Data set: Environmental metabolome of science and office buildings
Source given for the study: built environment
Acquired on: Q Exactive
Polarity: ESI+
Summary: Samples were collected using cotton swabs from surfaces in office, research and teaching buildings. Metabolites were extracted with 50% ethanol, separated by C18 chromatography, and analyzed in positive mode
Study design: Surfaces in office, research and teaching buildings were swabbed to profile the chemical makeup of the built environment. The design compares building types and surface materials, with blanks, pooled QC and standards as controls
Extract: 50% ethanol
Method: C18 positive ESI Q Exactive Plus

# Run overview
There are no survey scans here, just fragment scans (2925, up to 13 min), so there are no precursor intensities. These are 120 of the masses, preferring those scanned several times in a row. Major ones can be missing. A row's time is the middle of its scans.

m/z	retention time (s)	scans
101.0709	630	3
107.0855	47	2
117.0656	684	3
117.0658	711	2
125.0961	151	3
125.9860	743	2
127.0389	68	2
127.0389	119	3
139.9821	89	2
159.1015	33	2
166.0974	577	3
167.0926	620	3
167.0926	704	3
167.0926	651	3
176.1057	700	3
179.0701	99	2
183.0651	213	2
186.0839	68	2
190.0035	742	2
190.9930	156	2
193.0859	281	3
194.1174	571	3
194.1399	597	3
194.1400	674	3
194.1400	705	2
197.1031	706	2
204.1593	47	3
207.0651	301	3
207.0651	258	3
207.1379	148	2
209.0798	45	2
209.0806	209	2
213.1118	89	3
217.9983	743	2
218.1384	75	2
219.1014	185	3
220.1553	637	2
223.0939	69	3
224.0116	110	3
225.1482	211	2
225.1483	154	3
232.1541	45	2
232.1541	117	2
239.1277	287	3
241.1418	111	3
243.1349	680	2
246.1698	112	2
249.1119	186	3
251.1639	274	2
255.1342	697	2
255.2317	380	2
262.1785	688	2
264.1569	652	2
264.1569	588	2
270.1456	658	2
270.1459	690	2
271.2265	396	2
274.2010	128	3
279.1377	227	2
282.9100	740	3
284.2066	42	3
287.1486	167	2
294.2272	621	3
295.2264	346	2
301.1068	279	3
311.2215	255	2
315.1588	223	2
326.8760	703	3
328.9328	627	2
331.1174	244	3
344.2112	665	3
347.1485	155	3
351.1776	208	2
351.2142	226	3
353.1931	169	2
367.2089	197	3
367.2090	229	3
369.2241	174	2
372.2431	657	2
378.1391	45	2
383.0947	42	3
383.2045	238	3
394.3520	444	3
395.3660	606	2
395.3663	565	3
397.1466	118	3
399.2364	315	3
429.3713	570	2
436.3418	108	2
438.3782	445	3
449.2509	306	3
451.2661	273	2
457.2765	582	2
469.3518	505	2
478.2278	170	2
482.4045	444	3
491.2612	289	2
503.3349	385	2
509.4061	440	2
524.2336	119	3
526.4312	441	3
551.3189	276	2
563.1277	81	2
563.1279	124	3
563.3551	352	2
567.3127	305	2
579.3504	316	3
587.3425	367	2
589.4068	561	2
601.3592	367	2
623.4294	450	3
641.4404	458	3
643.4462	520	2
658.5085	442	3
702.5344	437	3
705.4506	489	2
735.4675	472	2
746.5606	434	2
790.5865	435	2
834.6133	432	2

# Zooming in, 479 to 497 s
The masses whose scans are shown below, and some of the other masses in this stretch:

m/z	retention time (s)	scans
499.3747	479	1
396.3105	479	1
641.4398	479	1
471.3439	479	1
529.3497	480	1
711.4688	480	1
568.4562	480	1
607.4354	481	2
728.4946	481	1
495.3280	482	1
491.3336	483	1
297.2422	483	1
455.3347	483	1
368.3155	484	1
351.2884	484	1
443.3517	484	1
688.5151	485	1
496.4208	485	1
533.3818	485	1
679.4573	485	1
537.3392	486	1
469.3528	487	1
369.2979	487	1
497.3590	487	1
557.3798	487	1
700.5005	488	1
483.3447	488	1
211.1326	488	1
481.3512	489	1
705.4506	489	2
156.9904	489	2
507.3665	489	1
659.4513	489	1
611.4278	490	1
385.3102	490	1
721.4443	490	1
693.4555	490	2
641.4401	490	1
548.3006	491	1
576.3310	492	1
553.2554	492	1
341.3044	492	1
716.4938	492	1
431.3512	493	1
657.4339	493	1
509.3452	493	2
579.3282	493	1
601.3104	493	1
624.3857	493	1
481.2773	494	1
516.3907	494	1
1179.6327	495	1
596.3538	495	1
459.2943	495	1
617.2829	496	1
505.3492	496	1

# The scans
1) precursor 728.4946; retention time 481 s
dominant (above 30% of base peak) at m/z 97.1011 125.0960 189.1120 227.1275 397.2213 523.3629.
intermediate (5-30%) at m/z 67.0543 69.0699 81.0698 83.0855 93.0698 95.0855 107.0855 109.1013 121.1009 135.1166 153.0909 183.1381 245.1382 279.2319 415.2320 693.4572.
Peaks explained: 227.1275 C12H19O4+, 189.1120 C9H17O4+. Tentative composition C39H70NO11+.

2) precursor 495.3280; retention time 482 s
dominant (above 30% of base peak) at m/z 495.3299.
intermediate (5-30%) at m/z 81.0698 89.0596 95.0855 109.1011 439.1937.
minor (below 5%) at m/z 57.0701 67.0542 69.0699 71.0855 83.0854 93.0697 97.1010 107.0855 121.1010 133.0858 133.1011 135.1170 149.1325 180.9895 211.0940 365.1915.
C26H48NaO7+; most likely C26H48O7 as [M+Na]+. No structure assigned. This scan alone may not settle the call.

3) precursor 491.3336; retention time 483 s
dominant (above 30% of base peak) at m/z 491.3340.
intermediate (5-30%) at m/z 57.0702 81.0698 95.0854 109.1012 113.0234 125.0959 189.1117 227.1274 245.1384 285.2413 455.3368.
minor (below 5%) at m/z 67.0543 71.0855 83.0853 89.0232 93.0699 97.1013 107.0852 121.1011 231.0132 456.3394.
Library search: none. Ranked ion formulas (unconfirmed): C27H48NaO6+ 0.23. By mass alone: 113.0234 C5H5O3+, 109.1012 C8H13+, 95.0854 C7H11+, 81.0698 C6H9+, 57.0702 C4H9+.

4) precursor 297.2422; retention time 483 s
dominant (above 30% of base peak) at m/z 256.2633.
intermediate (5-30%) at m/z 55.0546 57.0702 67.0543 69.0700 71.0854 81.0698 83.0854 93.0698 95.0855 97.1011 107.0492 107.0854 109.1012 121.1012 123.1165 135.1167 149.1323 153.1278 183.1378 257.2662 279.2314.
Fragments: 279.2314 C18H31O2+, 95.0855 C7H11+, 81.0698 C6H9+. The ion is C18H33O3+.

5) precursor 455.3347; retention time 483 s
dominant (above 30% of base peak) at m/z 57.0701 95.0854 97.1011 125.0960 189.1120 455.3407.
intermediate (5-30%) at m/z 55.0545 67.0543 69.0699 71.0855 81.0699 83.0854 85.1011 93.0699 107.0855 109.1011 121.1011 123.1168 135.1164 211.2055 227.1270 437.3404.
Appears at about the same time as scan 2, and the two masses fit one molecule, C26H48O7, as [M+Na]+ there and [M+H-H2O]+ here. Going by this scan only: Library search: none. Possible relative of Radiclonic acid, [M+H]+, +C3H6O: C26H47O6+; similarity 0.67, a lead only. Ranked ion formulas (unconfirmed): C26H47O6+ 0.45. By mass alone: 97.1011 C7H13+, 95.0854 C7H11+, 83.0854 C6H11+, 71.0855 C5H11+, 57.0701 C4H9+.

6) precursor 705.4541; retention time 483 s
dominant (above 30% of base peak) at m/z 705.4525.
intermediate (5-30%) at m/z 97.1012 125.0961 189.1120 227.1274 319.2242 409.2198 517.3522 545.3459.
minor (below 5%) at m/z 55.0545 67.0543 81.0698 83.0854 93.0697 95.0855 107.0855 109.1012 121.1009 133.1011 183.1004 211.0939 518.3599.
Assigned product ions: 517.3522 C31H49O6+, 409.2198 C20H34NaO7+, 319.2242 C18H32NaO3+, 227.1274 C12H19O4+. Tentative composition C38H66NaO10+.

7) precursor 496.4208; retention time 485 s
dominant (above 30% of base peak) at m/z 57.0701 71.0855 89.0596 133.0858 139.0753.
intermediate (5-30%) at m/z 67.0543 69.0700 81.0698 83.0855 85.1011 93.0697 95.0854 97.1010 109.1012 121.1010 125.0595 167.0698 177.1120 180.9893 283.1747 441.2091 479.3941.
Assigned ions: 167.0698 C9H11O3+, 139.0753 C8H11O2+, 95.0854 C7H11+, 85.1011 C6H13+, 71.0855 C5H11+, 57.0701 C4H9+. Tentatively 3,6,9,12,15,18-Hexaoxadotriacontan-1-ol, CCCCCCCCCCCCCCOCCOCCOCCOCCOCCOCCO or a related isomer (C26H54O7, [M+NH4]+). Class: Organooxygen compounds.

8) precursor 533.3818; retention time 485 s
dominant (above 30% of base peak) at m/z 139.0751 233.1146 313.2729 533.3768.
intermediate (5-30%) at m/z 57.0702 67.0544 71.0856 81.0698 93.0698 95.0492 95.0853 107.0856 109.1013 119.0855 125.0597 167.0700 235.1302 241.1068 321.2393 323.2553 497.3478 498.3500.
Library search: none. No confident formula. By mass alone: 119.0855 C9H11+, 109.1013 C8H13+, 95.0853 C7H11+, 93.0698 C7H9+, 81.0698 C6H9+.

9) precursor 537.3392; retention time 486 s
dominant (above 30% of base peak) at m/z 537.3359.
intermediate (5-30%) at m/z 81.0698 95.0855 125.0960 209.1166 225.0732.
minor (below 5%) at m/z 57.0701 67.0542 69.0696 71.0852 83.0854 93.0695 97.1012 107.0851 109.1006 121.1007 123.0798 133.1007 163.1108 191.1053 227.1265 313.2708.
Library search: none. No confident formula. By mass alone: 97.1012 C7H13+, 95.0855 C7H11+, 83.0854 C6H11+, 81.0698 C6H9+, 57.0701 C4H9+.

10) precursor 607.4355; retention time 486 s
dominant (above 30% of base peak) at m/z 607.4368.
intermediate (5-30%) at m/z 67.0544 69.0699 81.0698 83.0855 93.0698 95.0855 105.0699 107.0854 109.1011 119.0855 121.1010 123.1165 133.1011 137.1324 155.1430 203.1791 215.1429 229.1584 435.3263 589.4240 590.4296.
Formula only (level 4): ion C39H59O5+; adduct uncertain.

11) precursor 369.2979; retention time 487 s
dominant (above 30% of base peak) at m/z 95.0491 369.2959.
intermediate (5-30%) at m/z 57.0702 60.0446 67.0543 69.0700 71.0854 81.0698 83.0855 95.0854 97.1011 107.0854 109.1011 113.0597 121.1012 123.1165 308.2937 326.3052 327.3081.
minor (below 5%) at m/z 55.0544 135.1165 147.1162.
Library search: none. No confident formula. By mass alone: 109.1011 C8H13+, 95.0854 C7H11+, 95.0491 C6H7O+, 81.0698 C6H9+, 67.0543 C5H7+.

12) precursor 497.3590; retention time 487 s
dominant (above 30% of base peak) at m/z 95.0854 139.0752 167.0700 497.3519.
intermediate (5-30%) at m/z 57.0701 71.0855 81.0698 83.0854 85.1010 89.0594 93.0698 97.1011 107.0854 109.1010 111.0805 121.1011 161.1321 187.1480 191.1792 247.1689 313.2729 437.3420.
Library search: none. Ranked ion formulas (unconfirmed): C27H49N2O6+ 0.13. By mass alone: 109.1010 C8H13+, 95.0854 C7H11+, 89.0594 C4H9O2+, 81.0698 C6H9+, 57.0701 C4H9+.

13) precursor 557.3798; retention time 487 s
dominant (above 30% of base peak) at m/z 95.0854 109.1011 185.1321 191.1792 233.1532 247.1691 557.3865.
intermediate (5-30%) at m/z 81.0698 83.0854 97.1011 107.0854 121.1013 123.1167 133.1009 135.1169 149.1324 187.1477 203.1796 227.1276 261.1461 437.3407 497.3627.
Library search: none. Ranked ion formulas (unconfirmed): C32H54NaO6+ 0.10. By mass alone: 109.1011 C8H13+, 107.0854 C8H11+, 95.0854 C7H11+, 83.0854 C6H11+, 81.0698 C6H9+.

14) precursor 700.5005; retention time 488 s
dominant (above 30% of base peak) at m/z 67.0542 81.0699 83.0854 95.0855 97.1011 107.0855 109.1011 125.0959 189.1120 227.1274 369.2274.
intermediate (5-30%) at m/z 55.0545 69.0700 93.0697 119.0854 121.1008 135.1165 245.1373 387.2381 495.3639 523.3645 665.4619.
Assigned product ions: 227.1274 C12H19O4+, 189.1120 C9H17O4+. Tentative composition C38H70NO10+.

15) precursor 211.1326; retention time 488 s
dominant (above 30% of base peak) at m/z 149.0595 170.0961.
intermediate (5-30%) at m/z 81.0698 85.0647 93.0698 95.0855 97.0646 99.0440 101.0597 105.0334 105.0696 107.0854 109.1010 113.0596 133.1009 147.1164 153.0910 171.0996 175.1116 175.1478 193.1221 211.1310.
Fragment formulas: 149.0595 C9H9O2+, 105.0334 C7H5O+, 99.0440 C5H7O2+, 85.0647 C5H9O+. C12H19O3+; most likely C12H18O3 as [M+H]+. No structure assigned.

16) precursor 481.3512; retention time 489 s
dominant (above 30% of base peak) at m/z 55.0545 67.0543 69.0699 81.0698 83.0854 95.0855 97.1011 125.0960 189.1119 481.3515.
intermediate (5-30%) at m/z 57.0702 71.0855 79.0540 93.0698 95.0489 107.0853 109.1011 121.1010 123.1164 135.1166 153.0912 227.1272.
Fragments: 189.1119 C9H17O4+, 97.1011 C7H13+, 83.0854 C6H11+, 81.0698 C6H9+. Tentative composition C28H49O6+.

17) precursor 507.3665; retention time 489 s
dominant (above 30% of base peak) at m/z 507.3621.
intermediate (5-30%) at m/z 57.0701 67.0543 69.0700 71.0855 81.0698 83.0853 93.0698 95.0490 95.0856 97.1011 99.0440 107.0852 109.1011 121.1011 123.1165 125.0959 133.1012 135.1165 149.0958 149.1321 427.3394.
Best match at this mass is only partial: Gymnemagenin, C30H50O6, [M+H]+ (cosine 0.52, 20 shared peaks). Ranked ion formulas (unconfirmed): C30H51O6+ 0.62. Under C30H51O6+: fragments: 95.0856 C7H11+, 81.0698 C6H9+.

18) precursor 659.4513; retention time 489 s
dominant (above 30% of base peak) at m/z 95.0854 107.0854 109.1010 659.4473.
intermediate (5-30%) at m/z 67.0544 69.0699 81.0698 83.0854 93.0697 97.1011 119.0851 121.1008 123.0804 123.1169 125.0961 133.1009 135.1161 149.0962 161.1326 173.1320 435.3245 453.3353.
Tentative composition C39H63O8+. Another ion of the same compound would help confirm this.

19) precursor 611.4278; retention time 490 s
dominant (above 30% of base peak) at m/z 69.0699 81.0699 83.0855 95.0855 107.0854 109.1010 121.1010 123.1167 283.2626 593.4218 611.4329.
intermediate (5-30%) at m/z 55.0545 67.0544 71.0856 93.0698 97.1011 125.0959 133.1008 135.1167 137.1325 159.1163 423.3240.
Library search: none. Ranked ion formulas (unconfirmed): C31H64O9P+ 0.30; C36H60NaO6+ 0.10. By mass alone: 109.1010 C8H13+, 107.0854 C8H11+, 95.0855 C7H11+, 81.0699 C6H9+, 69.0699 C5H9+.

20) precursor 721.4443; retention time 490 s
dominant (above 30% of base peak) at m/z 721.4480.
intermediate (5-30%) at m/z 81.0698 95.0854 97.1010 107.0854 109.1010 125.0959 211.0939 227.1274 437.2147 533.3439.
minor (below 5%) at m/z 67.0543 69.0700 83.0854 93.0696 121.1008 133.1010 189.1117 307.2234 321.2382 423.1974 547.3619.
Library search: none. No confident formula. By mass alone: 109.1010 C8H13+, 107.0854 C8H11+, 97.1010 C7H13+, 95.0854 C7H11+, 81.0698 C6H9+.

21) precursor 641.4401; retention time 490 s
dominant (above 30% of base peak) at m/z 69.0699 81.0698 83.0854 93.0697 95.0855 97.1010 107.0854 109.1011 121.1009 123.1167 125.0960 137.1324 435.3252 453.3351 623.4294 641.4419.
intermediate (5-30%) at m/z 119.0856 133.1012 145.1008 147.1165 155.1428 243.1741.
Assigned ions: 623.4294 C39H59O6+, 453.3351 C30H45O3+, 435.3252 C30H43O2+, 109.1011 C8H13+, 95.0855 C7H11+, 81.0698 C6H9+. Tentative composition C39H61O7+.

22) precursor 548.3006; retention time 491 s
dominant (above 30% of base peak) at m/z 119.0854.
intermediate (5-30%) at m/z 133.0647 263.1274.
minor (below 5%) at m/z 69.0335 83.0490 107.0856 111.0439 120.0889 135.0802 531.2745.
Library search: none. Ranked ion formulas (unconfirmed): C33H42NO6+ 0.86. Under C33H42NO6+: fragment formulas: 263.1274 C15H19O4+, 133.0647 C9H9O+, 119.0854 C9H11+.

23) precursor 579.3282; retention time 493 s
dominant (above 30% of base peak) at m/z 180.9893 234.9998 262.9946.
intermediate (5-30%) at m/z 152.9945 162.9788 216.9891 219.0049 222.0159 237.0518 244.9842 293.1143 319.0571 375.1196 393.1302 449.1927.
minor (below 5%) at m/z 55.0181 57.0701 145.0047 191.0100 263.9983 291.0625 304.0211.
Assigned product ions: 262.9946 C8H8O8P+, 244.9842 C8H6O7P+, 234.9998 C7H8O7P+, 180.9893 C4H6O6P+. C28H52O10P+; most likely C28H51O10P as [M+H]+. No structure assigned.
Possible structures for C28H51O10P [M+H]+ (probability):
CCCCOC(=O)CC(C(=O)OCCCC)P(=O)(OCCCC)C(CC(=O)OCCCC)C(=O)OCCCC (in silico) (18%)
not listed (82%)

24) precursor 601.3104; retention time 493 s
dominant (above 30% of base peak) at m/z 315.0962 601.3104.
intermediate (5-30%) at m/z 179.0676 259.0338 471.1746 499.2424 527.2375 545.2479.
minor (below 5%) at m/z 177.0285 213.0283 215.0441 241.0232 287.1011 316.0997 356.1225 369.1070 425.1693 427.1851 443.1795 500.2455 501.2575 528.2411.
Elutes with scan 23, and the two masses fit one molecule, C28H51O10P, as [M+H]+ there and [M+Na]+ here. The ion is then C28H51NaO10P+.

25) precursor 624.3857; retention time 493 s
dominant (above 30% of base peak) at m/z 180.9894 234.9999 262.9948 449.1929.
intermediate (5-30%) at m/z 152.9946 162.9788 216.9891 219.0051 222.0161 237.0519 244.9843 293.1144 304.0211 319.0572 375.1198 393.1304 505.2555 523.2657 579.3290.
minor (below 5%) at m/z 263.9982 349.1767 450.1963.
Assigned ions: 262.9948 C8H8O8P+, 234.9999 C7H8O7P+, 180.9894 C4H6O6P+. Tentative composition C30H59NO10P+.

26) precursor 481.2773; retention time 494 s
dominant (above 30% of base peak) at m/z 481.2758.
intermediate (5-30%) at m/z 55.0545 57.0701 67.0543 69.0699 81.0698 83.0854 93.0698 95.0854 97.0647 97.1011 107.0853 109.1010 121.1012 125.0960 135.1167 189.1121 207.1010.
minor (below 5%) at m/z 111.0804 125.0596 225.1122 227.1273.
C24H42NaO8+; most likely C24H42O8 as [M+Na]+. No structure assigned. Class: Carboxylic acids and derivatives. Another ion of the same compound would help confirm this.

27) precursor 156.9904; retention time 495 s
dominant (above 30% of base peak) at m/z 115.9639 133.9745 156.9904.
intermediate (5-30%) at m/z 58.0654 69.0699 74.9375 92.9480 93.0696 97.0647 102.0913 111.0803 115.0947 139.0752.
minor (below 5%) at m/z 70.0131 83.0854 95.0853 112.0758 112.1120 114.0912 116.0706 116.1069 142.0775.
Likely inorganic or metal-containing ion. This scan alone may not settle the call.

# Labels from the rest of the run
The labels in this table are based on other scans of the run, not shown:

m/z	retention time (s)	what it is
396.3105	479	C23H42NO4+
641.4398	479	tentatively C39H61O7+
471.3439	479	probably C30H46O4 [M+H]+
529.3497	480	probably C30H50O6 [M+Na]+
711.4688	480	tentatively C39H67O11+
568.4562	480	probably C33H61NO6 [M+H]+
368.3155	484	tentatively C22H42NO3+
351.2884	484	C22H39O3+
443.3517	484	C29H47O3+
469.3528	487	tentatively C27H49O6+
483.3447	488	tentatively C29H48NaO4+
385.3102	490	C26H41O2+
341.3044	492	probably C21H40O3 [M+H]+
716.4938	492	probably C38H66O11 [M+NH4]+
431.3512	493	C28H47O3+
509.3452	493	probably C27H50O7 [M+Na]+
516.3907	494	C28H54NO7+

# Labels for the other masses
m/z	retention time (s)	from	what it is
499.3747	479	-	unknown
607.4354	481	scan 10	C39H59O5+
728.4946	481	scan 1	tentatively C39H70NO11+
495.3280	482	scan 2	probably C26H48O7 [M+Na]+
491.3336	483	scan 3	unknown
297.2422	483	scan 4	C18H33O3+
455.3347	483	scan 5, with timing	probably [M+H-H2O]+ of the molecule that gives 495.3280 (C26H48O7)
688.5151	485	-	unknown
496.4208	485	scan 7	tentatively 3,6,9,12,15,18-Hexaoxadotriacontan-1-ol or an isomer, C26H54O7 [M+NH4]+, usually a lab contaminant
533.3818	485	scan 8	unknown
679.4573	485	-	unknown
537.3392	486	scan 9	unknown
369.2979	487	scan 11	unknown
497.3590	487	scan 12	unknown
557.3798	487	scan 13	unknown
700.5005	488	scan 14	tentatively C38H70NO10+
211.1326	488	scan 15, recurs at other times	probably C12H18O3 [M+H]+ (perhaps background, or a peak's tail)
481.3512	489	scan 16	tentatively C28H49O6+
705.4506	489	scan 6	tentatively C38H66NaO10+
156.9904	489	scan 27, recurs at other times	probably an inorganic or metal-containing ion (perhaps background, or a peak's tail)
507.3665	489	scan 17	unknown
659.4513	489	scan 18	tentatively C39H63O8+
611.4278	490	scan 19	unknown
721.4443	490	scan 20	unknown
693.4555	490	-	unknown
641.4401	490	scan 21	tentatively C39H61O7+
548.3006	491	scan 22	unknown
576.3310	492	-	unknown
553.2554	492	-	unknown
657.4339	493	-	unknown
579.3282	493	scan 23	probably C28H51O10P [M+H]+
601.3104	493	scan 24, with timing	probably [M+Na]+ of the molecule that gives 579.3282 (C28H51O10P)
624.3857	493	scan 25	tentatively C30H59NO10P+
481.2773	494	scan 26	probably C24H42O8 [M+Na]+
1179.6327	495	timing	probably [2M+Na]+ of the molecule that gives 579.3282 (C28H51O10P)
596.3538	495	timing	probably [M+NH4]+ of the molecule that gives 579.3282 (C28H51O10P)
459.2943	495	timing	probably [M+H]+ of the molecule that gives 481.2773 (C24H42O8)
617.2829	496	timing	probably [M+K]+ of the molecule that gives 579.3282 (C28H51O10P)
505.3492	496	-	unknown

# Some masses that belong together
- At 482 s, 2 masses probably come from one molecule, C26H48O7: 495.3280 [M+Na]+ and 455.3347 [M+H-H2O]+.
- At 493 s, 5 masses probably come from one molecule, C28H51O10P: 579.3282 [M+H]+, 601.3104 [M+Na]+, 596.3538 [M+NH4]+, 617.2829 [M+K]+ and 1179.6327 [2M+Na]+.
- At 494 s, 2 masses probably come from one molecule, C24H42O8: 481.2773 [M+Na]+ and 459.2943 [M+H]+.